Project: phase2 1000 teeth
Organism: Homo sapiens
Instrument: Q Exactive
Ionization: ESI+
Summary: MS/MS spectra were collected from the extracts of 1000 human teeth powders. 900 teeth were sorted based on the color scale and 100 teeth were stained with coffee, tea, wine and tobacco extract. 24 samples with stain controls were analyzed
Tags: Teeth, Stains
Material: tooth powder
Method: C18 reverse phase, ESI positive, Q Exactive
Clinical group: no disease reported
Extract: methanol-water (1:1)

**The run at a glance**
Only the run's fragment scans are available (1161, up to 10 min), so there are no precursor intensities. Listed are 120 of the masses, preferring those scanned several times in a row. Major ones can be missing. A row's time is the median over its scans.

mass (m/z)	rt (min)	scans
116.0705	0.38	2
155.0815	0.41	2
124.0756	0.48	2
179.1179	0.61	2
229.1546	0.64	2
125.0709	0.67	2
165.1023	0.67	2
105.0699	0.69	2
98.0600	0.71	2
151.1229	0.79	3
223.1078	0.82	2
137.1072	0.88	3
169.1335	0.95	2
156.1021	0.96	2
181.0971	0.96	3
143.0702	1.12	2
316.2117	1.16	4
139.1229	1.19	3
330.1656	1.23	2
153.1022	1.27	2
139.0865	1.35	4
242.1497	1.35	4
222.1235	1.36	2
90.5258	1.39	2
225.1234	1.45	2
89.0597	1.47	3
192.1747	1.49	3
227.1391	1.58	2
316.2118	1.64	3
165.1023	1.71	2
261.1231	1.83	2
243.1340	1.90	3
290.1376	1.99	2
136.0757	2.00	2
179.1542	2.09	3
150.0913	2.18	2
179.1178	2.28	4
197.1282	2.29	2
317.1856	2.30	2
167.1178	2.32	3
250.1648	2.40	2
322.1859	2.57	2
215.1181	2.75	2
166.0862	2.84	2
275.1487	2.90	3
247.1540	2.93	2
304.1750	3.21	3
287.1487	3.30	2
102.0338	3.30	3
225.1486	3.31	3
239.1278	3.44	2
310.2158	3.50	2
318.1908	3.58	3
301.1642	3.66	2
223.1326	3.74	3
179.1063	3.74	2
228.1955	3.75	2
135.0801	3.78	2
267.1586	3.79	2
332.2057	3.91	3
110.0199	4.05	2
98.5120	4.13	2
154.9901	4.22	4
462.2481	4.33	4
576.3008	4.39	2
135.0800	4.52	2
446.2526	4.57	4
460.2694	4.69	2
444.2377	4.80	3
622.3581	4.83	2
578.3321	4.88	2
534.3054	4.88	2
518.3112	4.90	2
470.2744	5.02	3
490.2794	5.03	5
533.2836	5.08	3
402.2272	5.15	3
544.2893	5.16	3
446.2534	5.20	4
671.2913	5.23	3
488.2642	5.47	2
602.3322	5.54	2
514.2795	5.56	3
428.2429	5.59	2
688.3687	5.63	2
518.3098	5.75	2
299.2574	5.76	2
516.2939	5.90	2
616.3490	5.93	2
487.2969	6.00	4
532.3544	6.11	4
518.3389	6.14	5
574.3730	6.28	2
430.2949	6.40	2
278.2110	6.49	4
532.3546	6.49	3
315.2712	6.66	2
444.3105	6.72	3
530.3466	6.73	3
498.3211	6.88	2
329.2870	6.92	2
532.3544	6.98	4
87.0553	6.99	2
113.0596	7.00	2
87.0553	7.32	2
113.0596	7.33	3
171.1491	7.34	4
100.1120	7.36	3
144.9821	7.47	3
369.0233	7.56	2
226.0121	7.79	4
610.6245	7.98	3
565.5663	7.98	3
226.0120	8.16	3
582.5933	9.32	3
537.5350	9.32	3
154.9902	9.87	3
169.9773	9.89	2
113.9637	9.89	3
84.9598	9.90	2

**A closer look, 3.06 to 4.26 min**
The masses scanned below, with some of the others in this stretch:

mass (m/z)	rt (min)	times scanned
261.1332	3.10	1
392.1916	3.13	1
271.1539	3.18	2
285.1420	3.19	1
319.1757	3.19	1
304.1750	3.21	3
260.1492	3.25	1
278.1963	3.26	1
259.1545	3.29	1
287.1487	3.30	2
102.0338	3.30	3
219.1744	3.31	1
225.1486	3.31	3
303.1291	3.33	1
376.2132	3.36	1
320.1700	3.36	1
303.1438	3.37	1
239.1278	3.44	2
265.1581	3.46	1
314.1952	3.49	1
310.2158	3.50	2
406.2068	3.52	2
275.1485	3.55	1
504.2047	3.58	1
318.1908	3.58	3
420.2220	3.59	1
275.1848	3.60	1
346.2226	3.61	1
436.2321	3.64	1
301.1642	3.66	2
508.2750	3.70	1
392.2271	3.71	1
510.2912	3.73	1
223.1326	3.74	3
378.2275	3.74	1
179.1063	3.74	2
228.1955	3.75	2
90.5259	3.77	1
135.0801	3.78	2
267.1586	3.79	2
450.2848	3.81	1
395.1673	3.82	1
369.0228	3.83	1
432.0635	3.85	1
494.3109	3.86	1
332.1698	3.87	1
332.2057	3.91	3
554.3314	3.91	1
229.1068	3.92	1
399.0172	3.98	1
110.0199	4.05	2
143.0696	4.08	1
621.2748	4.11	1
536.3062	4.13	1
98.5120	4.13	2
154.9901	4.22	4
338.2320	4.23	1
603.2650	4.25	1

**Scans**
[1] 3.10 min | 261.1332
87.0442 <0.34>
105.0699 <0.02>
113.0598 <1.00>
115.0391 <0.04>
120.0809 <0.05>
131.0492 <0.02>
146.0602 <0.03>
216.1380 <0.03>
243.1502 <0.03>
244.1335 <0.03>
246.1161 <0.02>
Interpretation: Formula candidates: C12H21O6+, score 0.53. If right, neutral C12H20O6, [M+H]+. Assuming C12H21O6+: peaks explained: 113.0598 C6H9O2+, 87.0442 C4H7O2+.

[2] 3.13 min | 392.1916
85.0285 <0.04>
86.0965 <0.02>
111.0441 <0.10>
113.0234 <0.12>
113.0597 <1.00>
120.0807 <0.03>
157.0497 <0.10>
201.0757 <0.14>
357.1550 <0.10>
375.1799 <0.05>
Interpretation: Likely formula C17H26O9 ([M+NH4]+, ion C17H30NO9+).
Fragment ions: 85.0285: C4H5O2+; 111.0441: C6H7O2+; 113.0234: C5H5O3+; 113.0597: C6H9O2+; 157.0497: C7H9O4+; 201.0757: C9H13O5+; 357.1550: C17H25O8+ loss of H2O + NH3

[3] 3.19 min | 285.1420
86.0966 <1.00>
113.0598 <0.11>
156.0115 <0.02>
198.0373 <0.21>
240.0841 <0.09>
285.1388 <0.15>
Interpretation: C17H20N2S, seen as [M+H]+; assigned to Promethazine, CC(CN1c2ccccc2Sc2ccccc21)N(C)C. Class: Benzothiazines.
Fragment ions: 86.0966: C5H12N+ (*CC(C)N(C)C); 198.0373: C12H8NS+ (*N1c2ccccc2Sc2ccccc21); 240.0841: C15H14NS+ loss of C2H7N; 285.1388: C17H21N2S+ (precursor)
Possible structures for C17H20N2S [M+H]+ (probability): Promethazine, CC(CN1c2ccccc2Sc2ccccc21)N(C)C: 0.93; Isopromethazine, CC(CN(C)C)N1c2ccccc2Sc2ccccc21: 0.03; other: 0.04

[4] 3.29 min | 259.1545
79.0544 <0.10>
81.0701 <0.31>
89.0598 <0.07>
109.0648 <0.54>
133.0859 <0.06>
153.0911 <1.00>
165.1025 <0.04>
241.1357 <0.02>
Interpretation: Ion formula probably C13H23O5+.
Fragment ions: 79.0544: C6H7+; 81.0701: C6H9+; 89.0598: C4H9O2+; 109.0648: C7H9O+; 133.0859: C6H13O3+; 153.0911: C9H13O2+
Possible structures for C13H22O5 [M+H]+ (probability): O=C(OCCOCCOCCO)C1=CCCCC1: 0.17; 2,5,8,11,14-pentaoxabicyclo[13.2.1]octadec-16-ene, C1=CC2CC1OCCOCCOCCOCCO2: 0.03; other: 0.80

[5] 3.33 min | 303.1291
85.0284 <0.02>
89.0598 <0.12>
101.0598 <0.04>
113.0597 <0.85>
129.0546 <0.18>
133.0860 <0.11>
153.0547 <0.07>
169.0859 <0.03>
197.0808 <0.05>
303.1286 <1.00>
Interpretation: Formula candidates: C11H19N4O6+, score 0.43. Fragments with one fitting formula: 133.0860 C6H13O3+, 89.0598 C4H9O2+.

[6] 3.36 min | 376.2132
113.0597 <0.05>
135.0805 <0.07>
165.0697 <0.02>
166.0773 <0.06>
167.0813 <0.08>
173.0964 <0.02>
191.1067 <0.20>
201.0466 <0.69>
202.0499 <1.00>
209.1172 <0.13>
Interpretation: Ion formula probably C21H30NO5+. A better scan would help confirm this.
Fragment ions: 113.0597: C6H9O2+; 135.0805: C9H11O+; 191.1067: C12H15O2+; 202.0499: C11H8NO3+; 209.1172: C12H17O3+

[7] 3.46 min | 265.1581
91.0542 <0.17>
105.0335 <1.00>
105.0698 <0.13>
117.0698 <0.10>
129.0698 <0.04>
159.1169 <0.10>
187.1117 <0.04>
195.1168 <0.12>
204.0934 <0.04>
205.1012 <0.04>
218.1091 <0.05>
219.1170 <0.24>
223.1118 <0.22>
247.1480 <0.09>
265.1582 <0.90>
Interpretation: The ion is C19H21O+.
Fragment ions: 91.0542: C7H7+; 105.0335: C7H5O+; 105.0698: C8H9+; 117.0698: C9H9+; 159.1169: C12H15+; 187.1117: C13H15O+ loss of C6H6; 195.1168: C15H15+ loss of C4H6O; 205.1012: C16H13+ loss of C3H8O; 219.1170: C17H15+ loss of C2H6O; 223.1118: C16H15O+ loss of C3H6; 247.1480: C19H19+ loss of H2O; 265.1582: C19H21O+ (precursor)

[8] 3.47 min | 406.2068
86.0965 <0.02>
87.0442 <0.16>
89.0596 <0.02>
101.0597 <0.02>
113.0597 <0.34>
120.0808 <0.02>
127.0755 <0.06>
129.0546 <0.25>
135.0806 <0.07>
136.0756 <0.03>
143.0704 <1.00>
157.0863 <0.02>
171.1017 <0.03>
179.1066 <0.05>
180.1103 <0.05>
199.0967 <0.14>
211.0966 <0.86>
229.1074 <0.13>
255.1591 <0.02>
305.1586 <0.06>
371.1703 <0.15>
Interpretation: Likely formula C18H28O9 ([M+NH4]+, ion C18H32NO9+).
Fragment ions: 87.0442: C4H7O2+; 113.0597: C6H9O2+; 127.0755: C7H11O2+; 129.0546: C6H9O3+; 135.0806: C9H11O+; 143.0704: C7H11O3+; 179.1066: C11H15O2+; 199.0967: C10H15O4+; 211.0966: C11H15O4+; 229.1074: C11H17O5+; 305.1586: C14H25O7+; 371.1703: C18H27O8+ loss of H2O + NH3

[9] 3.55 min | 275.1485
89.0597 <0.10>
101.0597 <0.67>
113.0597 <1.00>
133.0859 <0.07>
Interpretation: Likely formula C13H22O6 ([M+H]+, ion C13H23O6+).
Fragment ions: 89.0597: C4H9O2+; 101.0597: C5H9O2+; 113.0597: C6H9O2+; 133.0859: C6H13O3+

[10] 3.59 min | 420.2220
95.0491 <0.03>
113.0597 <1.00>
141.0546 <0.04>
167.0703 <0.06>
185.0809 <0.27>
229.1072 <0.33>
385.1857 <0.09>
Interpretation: Likely formula C19H30O9 ([M+NH4]+, ion C19H34NO9+).
Fragment ions: 113.0597: C6H9O2+; 167.0703: C9H11O3+; 185.0809: C9H13O4+; 229.1072: C11H17O5+; 385.1857: C19H29O8+ loss of H2O + NH3

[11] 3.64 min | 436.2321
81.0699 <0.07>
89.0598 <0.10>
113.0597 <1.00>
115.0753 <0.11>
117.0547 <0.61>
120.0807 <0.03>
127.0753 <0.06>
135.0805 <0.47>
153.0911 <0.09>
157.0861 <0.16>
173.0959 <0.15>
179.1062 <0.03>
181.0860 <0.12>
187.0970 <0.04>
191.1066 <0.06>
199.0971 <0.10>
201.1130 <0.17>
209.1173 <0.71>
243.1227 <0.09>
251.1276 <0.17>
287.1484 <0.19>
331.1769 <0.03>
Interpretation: Likely formula C23H30O7 ([M+NH4]+, ion C23H34NO7+). Class: Benzene and substituted derivatives.
Fragment ions: 81.0699: C6H9+; 89.0598: C4H9O2+; 113.0597: C6H9O2+; 115.0753: C6H11O2+; 117.0547: C5H9O3+; 127.0753: C7H11O2+; 135.0805: C9H11O+; 153.0911: C9H13O2+; 157.0861: C8H13O3+; 173.0959: C12H13O+; 181.0860: C10H13O3+; 191.1066: C12H15O2+; 199.0971: C10H15O4+; 201.1130: C10H17O4+; 209.1173: C12H17O3+; 243.1227: C12H19O5+; 251.1276: C14H19O4+; 287.1484: C14H23O6+
Possible structures for C23H30O7 [M+NH4]+ (probability): CC(=O)OCC(O)COc1ccc(C(C)(C)c2ccc(OCC(O)CO)cc2)cc1 (in silico): 0.12; other: 0.88

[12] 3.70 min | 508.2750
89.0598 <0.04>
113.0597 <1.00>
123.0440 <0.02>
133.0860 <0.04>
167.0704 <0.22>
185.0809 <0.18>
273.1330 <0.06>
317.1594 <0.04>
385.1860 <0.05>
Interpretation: Likely formula C23H38O11 ([M+NH4]+, ion C23H42NO11+).
Fragment ions: 113.0597: C6H9O2+; 167.0704: C9H11O3+; 185.0809: C9H13O4+; 273.1330: C13H21O6+

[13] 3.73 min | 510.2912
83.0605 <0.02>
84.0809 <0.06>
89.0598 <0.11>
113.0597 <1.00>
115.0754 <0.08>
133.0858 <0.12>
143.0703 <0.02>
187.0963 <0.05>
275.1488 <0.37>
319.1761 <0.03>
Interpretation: Ion formula probably C23H44NO11+.
Fragment ions: 89.0598: C4H9O2+; 113.0597: C6H9O2+; 115.0754: C6H11O2+; 133.0858: C6H13O3+; 187.0963: C9H15O4+; 275.1488: C13H23O6+

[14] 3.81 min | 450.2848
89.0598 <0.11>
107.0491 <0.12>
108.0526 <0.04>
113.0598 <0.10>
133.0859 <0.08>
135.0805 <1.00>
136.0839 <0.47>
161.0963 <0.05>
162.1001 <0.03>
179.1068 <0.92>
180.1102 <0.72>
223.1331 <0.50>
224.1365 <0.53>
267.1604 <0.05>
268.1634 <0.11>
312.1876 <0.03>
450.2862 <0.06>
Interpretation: Likely formula C25H36O6 ([M+NH4]+, ion C25H40NO6+).
Fragment ions: 107.0491: C7H7O+; 113.0598: C6H9O2+; 135.0805: C9H11O+; 161.0963: C11H13O+; 179.1068: C11H15O2+; 223.1331: C13H19O3+; 450.2862: C25H40NO6+ (precursor)

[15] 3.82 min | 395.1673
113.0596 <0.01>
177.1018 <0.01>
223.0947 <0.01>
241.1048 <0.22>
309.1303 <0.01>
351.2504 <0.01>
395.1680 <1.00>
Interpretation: Likely formula C18H28O8 ([M+Na]+, ion C18H28NaO8+).
Fragment ions: 241.1048: C10H18NaO5+; 395.1680: C18H28NaO8+ (precursor)
Possible structures for C18H28O8 [M+Na]+ (probability): C=C(C)C(=O)OCCOCCOCCOC(=O)C1CCCCC1C(=O)O (in silico): 0.12; C=C(C)C(=O)OC(O)(OC(=O)C(=C)C)C(C)(C)C1OCC(C)(CO)CO1: 0.03; other: 0.85

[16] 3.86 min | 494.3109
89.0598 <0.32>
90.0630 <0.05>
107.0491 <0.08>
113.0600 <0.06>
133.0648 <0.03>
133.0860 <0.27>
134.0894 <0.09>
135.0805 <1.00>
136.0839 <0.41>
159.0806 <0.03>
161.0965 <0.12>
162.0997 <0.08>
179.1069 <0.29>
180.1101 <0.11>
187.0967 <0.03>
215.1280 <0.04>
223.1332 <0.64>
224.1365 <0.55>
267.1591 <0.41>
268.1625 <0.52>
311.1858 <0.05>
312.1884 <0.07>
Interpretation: Likely formula C27H40O7 ([M+NH4]+, ion C27H44NO7+).
Fragment ions: 107.0491: C7H7O+; 113.0600: C6H9O2+; 135.0805: C9H11O+; 161.0965: C11H13O+; 179.1069: C11H15O2+; 223.1332: C13H19O3+; 267.1591: C15H23O4+; 311.1858: C17H27O5+

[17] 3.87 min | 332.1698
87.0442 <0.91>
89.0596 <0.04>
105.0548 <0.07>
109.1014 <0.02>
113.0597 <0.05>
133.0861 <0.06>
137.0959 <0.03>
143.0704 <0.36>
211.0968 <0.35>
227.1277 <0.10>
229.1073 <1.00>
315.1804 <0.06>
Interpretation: Likely formula C15H22O7 ([M+NH4]+, ion C15H26NO7+).
Fragment ions: 87.0442: C4H7O2+; 105.0548: C4H9O3+; 113.0597: C6H9O2+; 133.0861: C6H13O3+; 143.0704: C7H11O3+; 211.0968: C11H15O4+; 227.1277: C12H19O4+; 229.1073: C11H17O5+

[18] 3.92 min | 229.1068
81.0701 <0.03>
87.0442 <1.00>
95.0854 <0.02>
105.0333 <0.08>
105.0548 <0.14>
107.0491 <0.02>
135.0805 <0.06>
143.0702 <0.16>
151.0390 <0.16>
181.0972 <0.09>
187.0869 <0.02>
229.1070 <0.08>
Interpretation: Ion formula probably C11H17O5+. Possibly formed in the source.
Fragment ions: 87.0442: C4H7O2+; 105.0333: C7H5O+; 105.0548: C4H9O3+; 135.0805: C9H11O+ loss of C2H6O4; 143.0702: C7H11O3+ loss of C4H6O2; 151.0390: C8H7O3+; 229.1070: C11H17O5+ (precursor)

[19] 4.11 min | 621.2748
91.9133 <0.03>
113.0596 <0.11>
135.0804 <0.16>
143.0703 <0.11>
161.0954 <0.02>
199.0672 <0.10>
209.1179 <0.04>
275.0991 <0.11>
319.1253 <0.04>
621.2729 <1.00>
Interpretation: [M+H]+ of C28H44O15; best candidate, uncertain: CC(O)CC(=O)OC(C)CC(=O)OC(C)CC(=O)OC(C)CC(=O)OC(C)CC(=O)OC(C)CC(=O)OC(C)CC(=O)O. Another ion of the same compound would help confirm this.
Fragment ions: 113.0596: C6H9O2+; 135.0804: C9H11O+; 143.0703: C7H11O3+; 161.0954: C11H13O+; 209.1179: C12H17O3+; 621.2729: C28H45O15+ (precursor)

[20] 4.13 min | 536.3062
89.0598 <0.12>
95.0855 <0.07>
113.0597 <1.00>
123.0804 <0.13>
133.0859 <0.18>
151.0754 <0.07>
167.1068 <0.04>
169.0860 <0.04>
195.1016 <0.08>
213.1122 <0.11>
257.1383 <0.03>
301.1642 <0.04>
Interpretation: Likely formula C25H42O11 ([M+NH4]+, ion C25H46NO11+).
Fragment ions: 89.0598: C4H9O2+; 95.0855: C7H11+; 113.0597: C6H9O2+; 123.0804: C8H11O+; 133.0859: C6H13O3+; 151.0754: C9H11O2+; 195.1016: C11H15O3+; 213.1122: C11H17O4+; 301.1642: C15H25O6+

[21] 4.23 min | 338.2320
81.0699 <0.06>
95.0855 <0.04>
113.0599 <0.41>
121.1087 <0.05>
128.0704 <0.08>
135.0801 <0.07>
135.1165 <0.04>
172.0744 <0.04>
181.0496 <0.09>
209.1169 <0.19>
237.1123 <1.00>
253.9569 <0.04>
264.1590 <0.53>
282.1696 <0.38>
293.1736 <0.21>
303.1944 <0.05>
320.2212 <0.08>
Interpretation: Ion formula probably C19H32NO4+.
Fragment ions: 81.0699: C6H9+; 95.0855: C7H11+; 113.0599: C6H9O2+; 128.0704: C6H10NO2+; 135.0801: C9H11O+; 135.1165: C10H15+; 181.0496: C9H9O4+; 209.1169: C12H17O3+; 237.1123: C13H17O4+; 264.1590: C15H22NO3+ loss of C4H10O; 282.1696: C15H24NO4+ loss of C4H8; 293.1736: C17H25O4+ loss of C2H7N; 303.1944: C19H27O3+ loss of H2O + NH3; 320.2212: C19H30NO3+ loss of H2O

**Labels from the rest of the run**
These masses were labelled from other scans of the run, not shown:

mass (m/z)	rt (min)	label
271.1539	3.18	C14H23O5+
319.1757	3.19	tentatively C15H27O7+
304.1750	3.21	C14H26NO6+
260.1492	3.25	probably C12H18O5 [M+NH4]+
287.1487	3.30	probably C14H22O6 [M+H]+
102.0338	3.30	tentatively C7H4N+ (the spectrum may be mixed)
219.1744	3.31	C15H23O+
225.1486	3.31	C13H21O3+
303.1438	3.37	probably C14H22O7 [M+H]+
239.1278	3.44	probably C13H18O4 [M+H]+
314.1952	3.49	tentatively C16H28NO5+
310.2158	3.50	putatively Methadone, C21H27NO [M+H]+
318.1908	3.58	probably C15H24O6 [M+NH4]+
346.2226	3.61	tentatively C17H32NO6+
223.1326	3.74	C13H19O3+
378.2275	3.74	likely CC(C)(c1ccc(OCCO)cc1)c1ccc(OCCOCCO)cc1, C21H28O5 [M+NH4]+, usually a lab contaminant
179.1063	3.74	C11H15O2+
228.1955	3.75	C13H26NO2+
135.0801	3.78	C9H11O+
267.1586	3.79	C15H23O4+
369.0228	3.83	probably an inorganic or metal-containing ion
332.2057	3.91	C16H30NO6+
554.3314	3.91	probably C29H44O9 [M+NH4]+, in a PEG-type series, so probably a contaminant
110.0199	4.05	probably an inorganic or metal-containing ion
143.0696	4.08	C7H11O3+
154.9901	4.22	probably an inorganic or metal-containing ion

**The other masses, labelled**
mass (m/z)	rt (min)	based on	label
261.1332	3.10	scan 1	unknown
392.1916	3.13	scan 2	probably C17H26O9 [M+NH4]+
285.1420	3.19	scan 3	Promethazine, C17H20N2S [M+H]+
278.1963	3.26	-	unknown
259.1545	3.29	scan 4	tentatively C13H23O5+
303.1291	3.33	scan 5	unknown
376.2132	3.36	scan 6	tentatively C21H30NO5+
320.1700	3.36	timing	probably [M+NH4]+ of the molecule that gives 303.1438 (C14H22O7)
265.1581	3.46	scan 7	C19H21O+
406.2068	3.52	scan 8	probably C18H28O9 [M+NH4]+
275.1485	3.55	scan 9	probably C13H22O6 [M+H]+
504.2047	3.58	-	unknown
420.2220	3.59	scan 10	probably C19H30O9 [M+NH4]+
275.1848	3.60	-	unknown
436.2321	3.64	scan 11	probably C23H30O7 [M+NH4]+
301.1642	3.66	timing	probably [M+H]+ of the molecule that gives 318.1908 (C15H24O6)
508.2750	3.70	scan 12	probably C23H38O11 [M+NH4]+
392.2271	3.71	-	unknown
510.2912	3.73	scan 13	tentatively C23H44NO11+
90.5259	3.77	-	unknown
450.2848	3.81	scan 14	probably C25H36O6 [M+NH4]+
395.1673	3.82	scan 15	probably C18H28O8 [M+Na]+
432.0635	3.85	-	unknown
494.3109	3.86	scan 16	probably C27H40O7 [M+NH4]+
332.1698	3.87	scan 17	probably C15H22O7 [M+NH4]+
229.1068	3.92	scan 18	tentatively C11H17O5+
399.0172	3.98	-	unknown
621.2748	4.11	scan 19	tentatively CC(O)CC(=O)OC(C)CC(=O)OC(C)CC(=O)OC(C)CC(=O)OC(C)CC(=O)OC(C)CC(=O)OC(C)CC(=O)O, C28H44O15 [M+H]+, usually a lab contaminant
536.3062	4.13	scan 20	probably C25H42O11 [M+NH4]+
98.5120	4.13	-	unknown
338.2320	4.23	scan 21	tentatively C19H32NO4+
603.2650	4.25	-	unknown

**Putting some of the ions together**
- At 3.37 min, 2 masses probably come from one molecule, C14H22O7: 303.1438 [M+H]+ and 320.1700 [M+NH4]+.
- At 3.58 min, 2 masses probably come from one molecule, C15H24O6: 318.1908 [M+NH4]+ and 301.1642 [M+H]+.